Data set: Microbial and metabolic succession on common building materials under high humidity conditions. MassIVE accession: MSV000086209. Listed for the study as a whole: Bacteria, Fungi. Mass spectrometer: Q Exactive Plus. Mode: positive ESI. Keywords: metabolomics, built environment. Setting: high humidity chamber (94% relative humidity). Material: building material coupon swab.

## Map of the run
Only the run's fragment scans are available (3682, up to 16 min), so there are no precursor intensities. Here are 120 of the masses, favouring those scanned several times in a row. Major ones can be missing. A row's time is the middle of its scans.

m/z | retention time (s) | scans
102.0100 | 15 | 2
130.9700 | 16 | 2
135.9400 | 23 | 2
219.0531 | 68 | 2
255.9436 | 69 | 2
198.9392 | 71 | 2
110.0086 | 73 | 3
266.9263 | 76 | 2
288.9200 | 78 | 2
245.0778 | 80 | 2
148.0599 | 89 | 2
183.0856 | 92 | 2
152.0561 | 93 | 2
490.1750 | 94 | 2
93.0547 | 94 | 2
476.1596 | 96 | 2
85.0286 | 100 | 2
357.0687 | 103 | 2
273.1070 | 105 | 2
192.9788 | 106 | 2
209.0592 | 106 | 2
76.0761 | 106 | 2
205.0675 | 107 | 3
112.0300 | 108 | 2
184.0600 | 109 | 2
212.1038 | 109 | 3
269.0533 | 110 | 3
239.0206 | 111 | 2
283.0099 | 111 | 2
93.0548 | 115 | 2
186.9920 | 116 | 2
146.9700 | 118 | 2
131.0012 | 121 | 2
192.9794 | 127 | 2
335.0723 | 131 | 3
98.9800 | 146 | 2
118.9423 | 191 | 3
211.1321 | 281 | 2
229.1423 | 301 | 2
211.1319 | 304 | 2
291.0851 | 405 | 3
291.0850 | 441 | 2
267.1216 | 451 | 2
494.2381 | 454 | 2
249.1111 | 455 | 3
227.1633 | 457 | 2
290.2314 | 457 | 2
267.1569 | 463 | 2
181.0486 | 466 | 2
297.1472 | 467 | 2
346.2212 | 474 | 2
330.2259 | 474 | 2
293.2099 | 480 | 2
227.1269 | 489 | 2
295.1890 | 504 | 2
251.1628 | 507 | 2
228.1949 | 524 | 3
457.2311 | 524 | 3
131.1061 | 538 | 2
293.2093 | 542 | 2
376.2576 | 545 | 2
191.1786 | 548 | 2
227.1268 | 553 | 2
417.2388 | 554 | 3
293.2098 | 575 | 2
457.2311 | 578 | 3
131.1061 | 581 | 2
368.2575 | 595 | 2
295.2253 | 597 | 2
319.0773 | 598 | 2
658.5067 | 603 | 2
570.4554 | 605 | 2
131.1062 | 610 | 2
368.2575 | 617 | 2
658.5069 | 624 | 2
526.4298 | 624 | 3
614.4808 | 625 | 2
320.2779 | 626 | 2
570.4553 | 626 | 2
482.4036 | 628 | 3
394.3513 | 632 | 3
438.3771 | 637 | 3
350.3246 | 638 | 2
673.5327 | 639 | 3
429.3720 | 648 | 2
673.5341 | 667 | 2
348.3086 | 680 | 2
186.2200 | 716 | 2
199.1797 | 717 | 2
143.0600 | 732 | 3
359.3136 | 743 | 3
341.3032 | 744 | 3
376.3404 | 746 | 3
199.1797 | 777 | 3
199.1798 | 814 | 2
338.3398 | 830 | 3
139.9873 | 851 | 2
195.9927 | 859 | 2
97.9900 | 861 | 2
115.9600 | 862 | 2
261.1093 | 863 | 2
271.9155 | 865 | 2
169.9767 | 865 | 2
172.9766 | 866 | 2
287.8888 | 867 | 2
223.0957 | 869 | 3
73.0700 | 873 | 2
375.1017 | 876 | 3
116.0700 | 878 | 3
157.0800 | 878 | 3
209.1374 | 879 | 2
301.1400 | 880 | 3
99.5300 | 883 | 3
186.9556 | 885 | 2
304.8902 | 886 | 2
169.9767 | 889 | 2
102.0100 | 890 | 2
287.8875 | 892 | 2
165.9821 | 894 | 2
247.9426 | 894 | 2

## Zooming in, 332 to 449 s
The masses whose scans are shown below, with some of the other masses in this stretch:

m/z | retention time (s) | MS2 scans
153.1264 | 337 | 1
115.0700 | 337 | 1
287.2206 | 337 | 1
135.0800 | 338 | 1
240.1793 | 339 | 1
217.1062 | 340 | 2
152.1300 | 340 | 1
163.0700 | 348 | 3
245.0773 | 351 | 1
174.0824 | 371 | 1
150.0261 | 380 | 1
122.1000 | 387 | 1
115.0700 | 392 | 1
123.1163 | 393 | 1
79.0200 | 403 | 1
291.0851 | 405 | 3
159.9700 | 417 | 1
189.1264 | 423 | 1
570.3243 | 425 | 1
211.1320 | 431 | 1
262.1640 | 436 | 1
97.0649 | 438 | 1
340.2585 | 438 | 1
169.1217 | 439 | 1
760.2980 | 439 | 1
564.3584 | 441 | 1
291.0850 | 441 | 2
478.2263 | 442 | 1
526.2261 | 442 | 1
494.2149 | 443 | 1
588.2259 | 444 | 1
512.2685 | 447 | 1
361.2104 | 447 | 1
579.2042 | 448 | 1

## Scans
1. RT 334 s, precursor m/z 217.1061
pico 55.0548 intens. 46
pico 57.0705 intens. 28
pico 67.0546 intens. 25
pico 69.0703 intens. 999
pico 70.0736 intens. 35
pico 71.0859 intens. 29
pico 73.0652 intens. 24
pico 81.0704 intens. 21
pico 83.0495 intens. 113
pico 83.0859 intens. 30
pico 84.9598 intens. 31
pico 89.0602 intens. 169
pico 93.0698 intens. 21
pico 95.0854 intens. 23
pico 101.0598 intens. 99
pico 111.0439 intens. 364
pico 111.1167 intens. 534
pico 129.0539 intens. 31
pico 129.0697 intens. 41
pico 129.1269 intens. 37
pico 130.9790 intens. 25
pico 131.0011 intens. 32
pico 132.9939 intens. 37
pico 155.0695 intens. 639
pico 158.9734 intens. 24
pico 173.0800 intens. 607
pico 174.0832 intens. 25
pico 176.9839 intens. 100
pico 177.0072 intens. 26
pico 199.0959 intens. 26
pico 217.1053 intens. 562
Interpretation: Likely formula C10H16O5 ([M+H]+, ion C10H17O5+).
Assigned peaks:
  55.0548 C4H7+
  69.0703 C5H9+
  83.0495 C5H7O+
  89.0602 C4H9O2+
  101.0598 C5H9O2+
  111.0439 C6H7O2+
  111.1167 C8H15+
  155.0695 C8H11O3+ (C2H6O2 lost)
  173.0800 C8H13O4+ (C2H4O lost)
  217.1053 precursor

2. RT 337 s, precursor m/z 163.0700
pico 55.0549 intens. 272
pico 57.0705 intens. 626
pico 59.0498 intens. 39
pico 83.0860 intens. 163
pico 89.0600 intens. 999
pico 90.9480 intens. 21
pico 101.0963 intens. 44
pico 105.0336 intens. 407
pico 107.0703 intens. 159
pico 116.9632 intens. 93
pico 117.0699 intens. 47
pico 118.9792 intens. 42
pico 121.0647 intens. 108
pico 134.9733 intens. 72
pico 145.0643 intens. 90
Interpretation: Small ions: 107.0703 C4H11O3+, 89.0600 C4H9O2+. Often a marker: 89.0600 (polyethylene glycol unit); isomers are possible.

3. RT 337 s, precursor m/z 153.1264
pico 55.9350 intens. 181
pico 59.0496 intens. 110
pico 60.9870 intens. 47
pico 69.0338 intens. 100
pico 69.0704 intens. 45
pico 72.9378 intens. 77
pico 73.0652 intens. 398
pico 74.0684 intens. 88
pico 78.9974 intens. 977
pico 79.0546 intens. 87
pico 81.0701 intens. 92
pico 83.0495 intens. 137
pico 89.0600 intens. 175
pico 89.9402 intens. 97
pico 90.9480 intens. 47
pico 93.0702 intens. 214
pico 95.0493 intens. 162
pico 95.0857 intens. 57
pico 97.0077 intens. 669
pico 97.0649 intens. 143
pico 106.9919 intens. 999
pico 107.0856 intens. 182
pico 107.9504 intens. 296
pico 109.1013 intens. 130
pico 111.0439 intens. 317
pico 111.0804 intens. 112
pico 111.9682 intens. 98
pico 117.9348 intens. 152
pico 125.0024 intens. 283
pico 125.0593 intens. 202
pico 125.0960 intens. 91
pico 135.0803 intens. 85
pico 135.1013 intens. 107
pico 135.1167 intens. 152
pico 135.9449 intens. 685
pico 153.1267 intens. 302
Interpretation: Likely formula C10H16O ([M+H]+, ion C10H17O+). Much of the strong signal is not assigned to this ion.

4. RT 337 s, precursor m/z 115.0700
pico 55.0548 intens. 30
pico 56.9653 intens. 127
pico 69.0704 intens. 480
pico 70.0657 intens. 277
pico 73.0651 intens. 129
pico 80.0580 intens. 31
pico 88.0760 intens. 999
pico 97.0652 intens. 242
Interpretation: No confident match or formula.

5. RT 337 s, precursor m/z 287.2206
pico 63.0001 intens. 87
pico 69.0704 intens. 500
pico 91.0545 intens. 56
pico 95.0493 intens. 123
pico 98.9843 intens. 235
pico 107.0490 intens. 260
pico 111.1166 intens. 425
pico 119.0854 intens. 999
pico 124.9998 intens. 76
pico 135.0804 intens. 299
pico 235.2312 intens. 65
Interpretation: [M+H]+ of C16H30O4, probably 2,2,4-Trimethyl-1,3-pentadienol diisobutyrate, CC(C)C(=O)OCC(C)(C)C(OC(=O)C(C)C)C(C)C.
Assigned peaks:
  69.0704 C5H9+
  91.0545 C7H7+
  95.0493 C6H7O+
  107.0490 C7H7O+
  111.1166 C8H15+
  119.0854 C9H11+
  135.0804 C9H11O+
Possible structures for C16H30O4 [M+H]+ (probability):
  2,2,4-Trimethyl-1,3-pentadienol diisobutyrate, CC(C)C(=O)OCC(C)(C)C(OC(=O)C(C)C)C(C)C (0.81)
  other (0.19)

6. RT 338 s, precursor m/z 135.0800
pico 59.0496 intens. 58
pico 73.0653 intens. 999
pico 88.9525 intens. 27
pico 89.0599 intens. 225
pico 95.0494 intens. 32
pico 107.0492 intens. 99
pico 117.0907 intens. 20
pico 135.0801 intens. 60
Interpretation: The ion is C9H11O+.

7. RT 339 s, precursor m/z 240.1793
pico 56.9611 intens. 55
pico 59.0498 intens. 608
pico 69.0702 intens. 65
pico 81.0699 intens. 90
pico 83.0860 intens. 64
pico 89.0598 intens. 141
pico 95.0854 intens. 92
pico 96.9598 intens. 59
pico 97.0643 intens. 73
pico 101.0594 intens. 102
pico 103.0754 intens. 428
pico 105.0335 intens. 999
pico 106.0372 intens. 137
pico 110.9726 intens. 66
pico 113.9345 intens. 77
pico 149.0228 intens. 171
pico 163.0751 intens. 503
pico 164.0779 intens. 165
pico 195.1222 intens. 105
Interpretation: The ion is C10H26NO5+.

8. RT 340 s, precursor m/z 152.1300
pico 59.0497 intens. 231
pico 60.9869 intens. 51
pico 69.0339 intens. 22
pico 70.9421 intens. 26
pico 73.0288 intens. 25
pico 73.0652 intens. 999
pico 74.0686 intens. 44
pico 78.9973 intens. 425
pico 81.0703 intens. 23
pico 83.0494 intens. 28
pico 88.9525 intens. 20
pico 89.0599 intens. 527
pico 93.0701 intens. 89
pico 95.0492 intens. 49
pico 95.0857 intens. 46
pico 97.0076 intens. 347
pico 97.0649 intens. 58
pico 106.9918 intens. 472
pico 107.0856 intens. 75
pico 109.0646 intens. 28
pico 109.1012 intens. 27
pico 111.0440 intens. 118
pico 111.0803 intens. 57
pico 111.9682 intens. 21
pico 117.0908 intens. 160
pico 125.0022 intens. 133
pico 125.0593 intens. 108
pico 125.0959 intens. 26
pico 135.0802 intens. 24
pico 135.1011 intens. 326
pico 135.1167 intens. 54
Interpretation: Small ions: 107.0856 C8H11+, 93.0701 C7H9+.

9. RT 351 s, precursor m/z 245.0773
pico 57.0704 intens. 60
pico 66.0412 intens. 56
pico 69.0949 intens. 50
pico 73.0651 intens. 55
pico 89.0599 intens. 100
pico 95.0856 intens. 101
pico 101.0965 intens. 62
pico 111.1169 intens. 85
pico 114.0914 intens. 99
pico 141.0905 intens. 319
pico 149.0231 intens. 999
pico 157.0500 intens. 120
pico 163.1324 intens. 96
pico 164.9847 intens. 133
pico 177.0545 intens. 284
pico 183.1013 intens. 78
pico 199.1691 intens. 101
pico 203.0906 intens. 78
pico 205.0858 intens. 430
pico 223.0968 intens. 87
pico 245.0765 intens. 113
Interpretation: Likely formula C12H14O4 ([M+Na]+, ion C12H14NaO4+).
Assigned peaks:
  57.0704 C4H9+
  73.0651 C4H9O+
  89.0599 C4H9O2+
  95.0856 C7H11+
  141.0905 C8H13O2+
  149.0231 C8H5O3+ (C4H9NaO lost)
  157.0500 C7H9O4+ (C5H5Na lost)
  177.0545 C10H9O3+ (C2H5NaO lost)
  205.0858 C12H13O3+ (HNaO lost)
  245.0765 precursor
Possible structures for C12H14O4 [M+Na]+ (probability):
  Diethyl phthalate, CCOC(=O)c1ccccc1C(=O)OCC (0.39)
  other (0.61)

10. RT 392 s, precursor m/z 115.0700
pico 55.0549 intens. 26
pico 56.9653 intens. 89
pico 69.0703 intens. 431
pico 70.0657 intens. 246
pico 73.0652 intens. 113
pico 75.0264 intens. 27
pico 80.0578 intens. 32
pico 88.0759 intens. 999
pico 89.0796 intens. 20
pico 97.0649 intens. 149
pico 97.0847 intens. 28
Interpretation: Unassigned.

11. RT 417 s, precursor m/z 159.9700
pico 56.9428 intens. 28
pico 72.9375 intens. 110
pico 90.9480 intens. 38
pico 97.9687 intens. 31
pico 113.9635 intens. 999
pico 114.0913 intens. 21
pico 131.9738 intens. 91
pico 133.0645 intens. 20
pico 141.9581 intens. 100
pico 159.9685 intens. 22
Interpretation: Likely inorganic or metal-containing ion.

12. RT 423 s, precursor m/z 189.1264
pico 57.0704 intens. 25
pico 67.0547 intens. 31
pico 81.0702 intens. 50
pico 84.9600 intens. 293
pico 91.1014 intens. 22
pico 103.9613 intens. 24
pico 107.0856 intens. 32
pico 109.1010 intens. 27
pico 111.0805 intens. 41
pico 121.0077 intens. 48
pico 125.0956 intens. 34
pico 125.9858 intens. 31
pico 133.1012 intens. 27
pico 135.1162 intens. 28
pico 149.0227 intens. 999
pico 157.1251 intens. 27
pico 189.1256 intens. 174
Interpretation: Best ion formula, uncertain: C13H17O+. This ion alone may not settle the call. Much of the strong signal is not assigned to this ion.

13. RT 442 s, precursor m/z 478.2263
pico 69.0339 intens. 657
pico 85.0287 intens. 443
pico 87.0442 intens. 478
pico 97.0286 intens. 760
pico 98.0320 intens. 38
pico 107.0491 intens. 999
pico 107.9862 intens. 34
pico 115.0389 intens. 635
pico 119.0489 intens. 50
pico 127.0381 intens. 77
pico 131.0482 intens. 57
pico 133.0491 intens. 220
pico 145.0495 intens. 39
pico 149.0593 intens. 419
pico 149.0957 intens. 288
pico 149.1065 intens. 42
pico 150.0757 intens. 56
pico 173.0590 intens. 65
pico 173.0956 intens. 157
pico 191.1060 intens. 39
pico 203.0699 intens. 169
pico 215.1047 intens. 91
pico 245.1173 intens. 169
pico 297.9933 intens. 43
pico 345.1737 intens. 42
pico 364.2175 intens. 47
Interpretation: [M+NH4]+ of C21H32O11; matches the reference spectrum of CC(CCc1ccc(O)cc1)OC1OC(COC2OCC(O)(CO)C2O)C(O)C(O)C1O. Isomers are not excluded.
Assigned peaks:
  69.0339 C4H5O+
  85.0287 C4H5O2+
  87.0442 C4H7O2+
  97.0286 C5H5O2+
  107.0491 C7H7O+
  115.0389 C5H7O3+
  119.0489 C8H7O+
  127.0381 C6H7O3+
  131.0482 C9H7O+
  133.0491 C5H9O4+
  145.0495 C6H9O4+
  149.0593 C9H9O2+
  149.0957 C10H13O+
  150.0757 C5H12NO4+
  173.0590 C11H9O2+
  173.0956 C12H13O+
  191.1060 C12H15O2+
  203.0699 C12H11O3+
  245.1173 C15H17O3+

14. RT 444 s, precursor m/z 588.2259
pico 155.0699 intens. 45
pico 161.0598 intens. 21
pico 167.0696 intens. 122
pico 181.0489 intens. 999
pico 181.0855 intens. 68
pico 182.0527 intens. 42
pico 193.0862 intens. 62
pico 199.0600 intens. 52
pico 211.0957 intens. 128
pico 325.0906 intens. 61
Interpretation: Likely formula C26H34O14 ([M+NH4]+, ion C26H38NO14+).
Assigned peaks:
  155.0699 C8H11O3+
  167.0696 C9H11O3+
  181.0489 C9H9O4+
  181.0855 C10H13O3+
  193.0862 C11H13O3+
  199.0600 C9H11O5+
  211.0957 C11H15O4+
  325.0906 C15H17O8+

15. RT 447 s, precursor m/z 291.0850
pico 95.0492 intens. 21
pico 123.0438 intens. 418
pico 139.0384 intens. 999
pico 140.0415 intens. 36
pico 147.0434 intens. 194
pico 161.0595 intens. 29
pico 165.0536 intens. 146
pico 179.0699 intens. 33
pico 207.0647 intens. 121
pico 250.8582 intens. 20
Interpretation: C15H14O6, seen as [M+H]+. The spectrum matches epicatechin, Oc1cc(O)c2c(c1)OC(c1ccc(O)c(O)c1)C(O)C2 (MSI level 2). Could also be 3`,4,4`,5,7-Pentahydroxyflavan (Oc1cc(O)c2c(c1)OC(c1ccc(O)c(O)c1)CC2O).
Assigned peaks:
  95.0492 C6H7O+
  123.0438 C7H7O2+
  139.0384 C7H7O3+
  147.0434 C9H7O2+
  161.0595 C10H9O2+
  165.0536 C9H9O3+
  179.0699 C10H11O3+
  207.0647 C11H11O4+ (C4H4O2 lost)

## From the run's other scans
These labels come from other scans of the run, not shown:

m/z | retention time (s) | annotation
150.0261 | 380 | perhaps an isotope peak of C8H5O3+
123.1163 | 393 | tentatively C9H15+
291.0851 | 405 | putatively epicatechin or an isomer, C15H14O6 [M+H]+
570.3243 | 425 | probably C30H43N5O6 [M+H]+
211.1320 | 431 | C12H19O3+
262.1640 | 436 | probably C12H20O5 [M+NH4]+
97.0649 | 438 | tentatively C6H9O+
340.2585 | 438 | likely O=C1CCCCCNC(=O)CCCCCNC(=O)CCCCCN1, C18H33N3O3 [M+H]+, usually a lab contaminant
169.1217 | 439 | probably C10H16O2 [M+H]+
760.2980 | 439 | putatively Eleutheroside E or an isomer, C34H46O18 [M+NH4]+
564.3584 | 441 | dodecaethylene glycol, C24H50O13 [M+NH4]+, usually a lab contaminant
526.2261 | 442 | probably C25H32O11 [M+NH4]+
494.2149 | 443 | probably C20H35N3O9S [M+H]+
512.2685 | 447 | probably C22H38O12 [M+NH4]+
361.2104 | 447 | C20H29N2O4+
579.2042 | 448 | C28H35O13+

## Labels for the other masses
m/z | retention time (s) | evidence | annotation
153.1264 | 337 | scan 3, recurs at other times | probably C10H16O [M+H]+ (the spectrum may be mixed) (perhaps background, or a peak's tail)
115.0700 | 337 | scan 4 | not assigned
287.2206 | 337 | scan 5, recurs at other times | likely 2,2,4-Trimethyl-1,3-pentadienol diisobutyrate, C16H30O4 [M+H]+, usually a lab contaminant (perhaps background, or a peak's tail)
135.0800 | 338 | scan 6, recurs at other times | probably C9H11O+ (perhaps background, or a peak's tail)
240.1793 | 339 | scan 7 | probably C10H26NO5+
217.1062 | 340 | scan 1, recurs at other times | probably C10H16O5 [M+H]+ (perhaps background, or a peak's tail)
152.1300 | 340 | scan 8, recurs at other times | not assigned (perhaps background, or a peak's tail)
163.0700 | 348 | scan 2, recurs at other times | not assigned (perhaps background, or a peak's tail)
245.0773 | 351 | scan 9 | probably C12H14O4 [M+Na]+
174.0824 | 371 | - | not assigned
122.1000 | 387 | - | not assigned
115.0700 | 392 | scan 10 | not assigned
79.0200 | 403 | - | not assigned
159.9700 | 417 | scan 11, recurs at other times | probably an inorganic or metal-containing ion (perhaps background, or a peak's tail)
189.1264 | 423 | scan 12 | tentatively C13H17O+ (the spectrum may be mixed)
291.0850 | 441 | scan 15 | putatively epicatechin or an isomer, C15H14O6 [M+H]+
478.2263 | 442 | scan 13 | putatively CC(CCc1ccc(O)cc1)OC1OC(COC2OCC(O)(CO)C2O)C(O)C(O)C1O or an isomer, C21H32O11 [M+NH4]+
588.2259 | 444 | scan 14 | probably C26H34O14 [M+NH4]+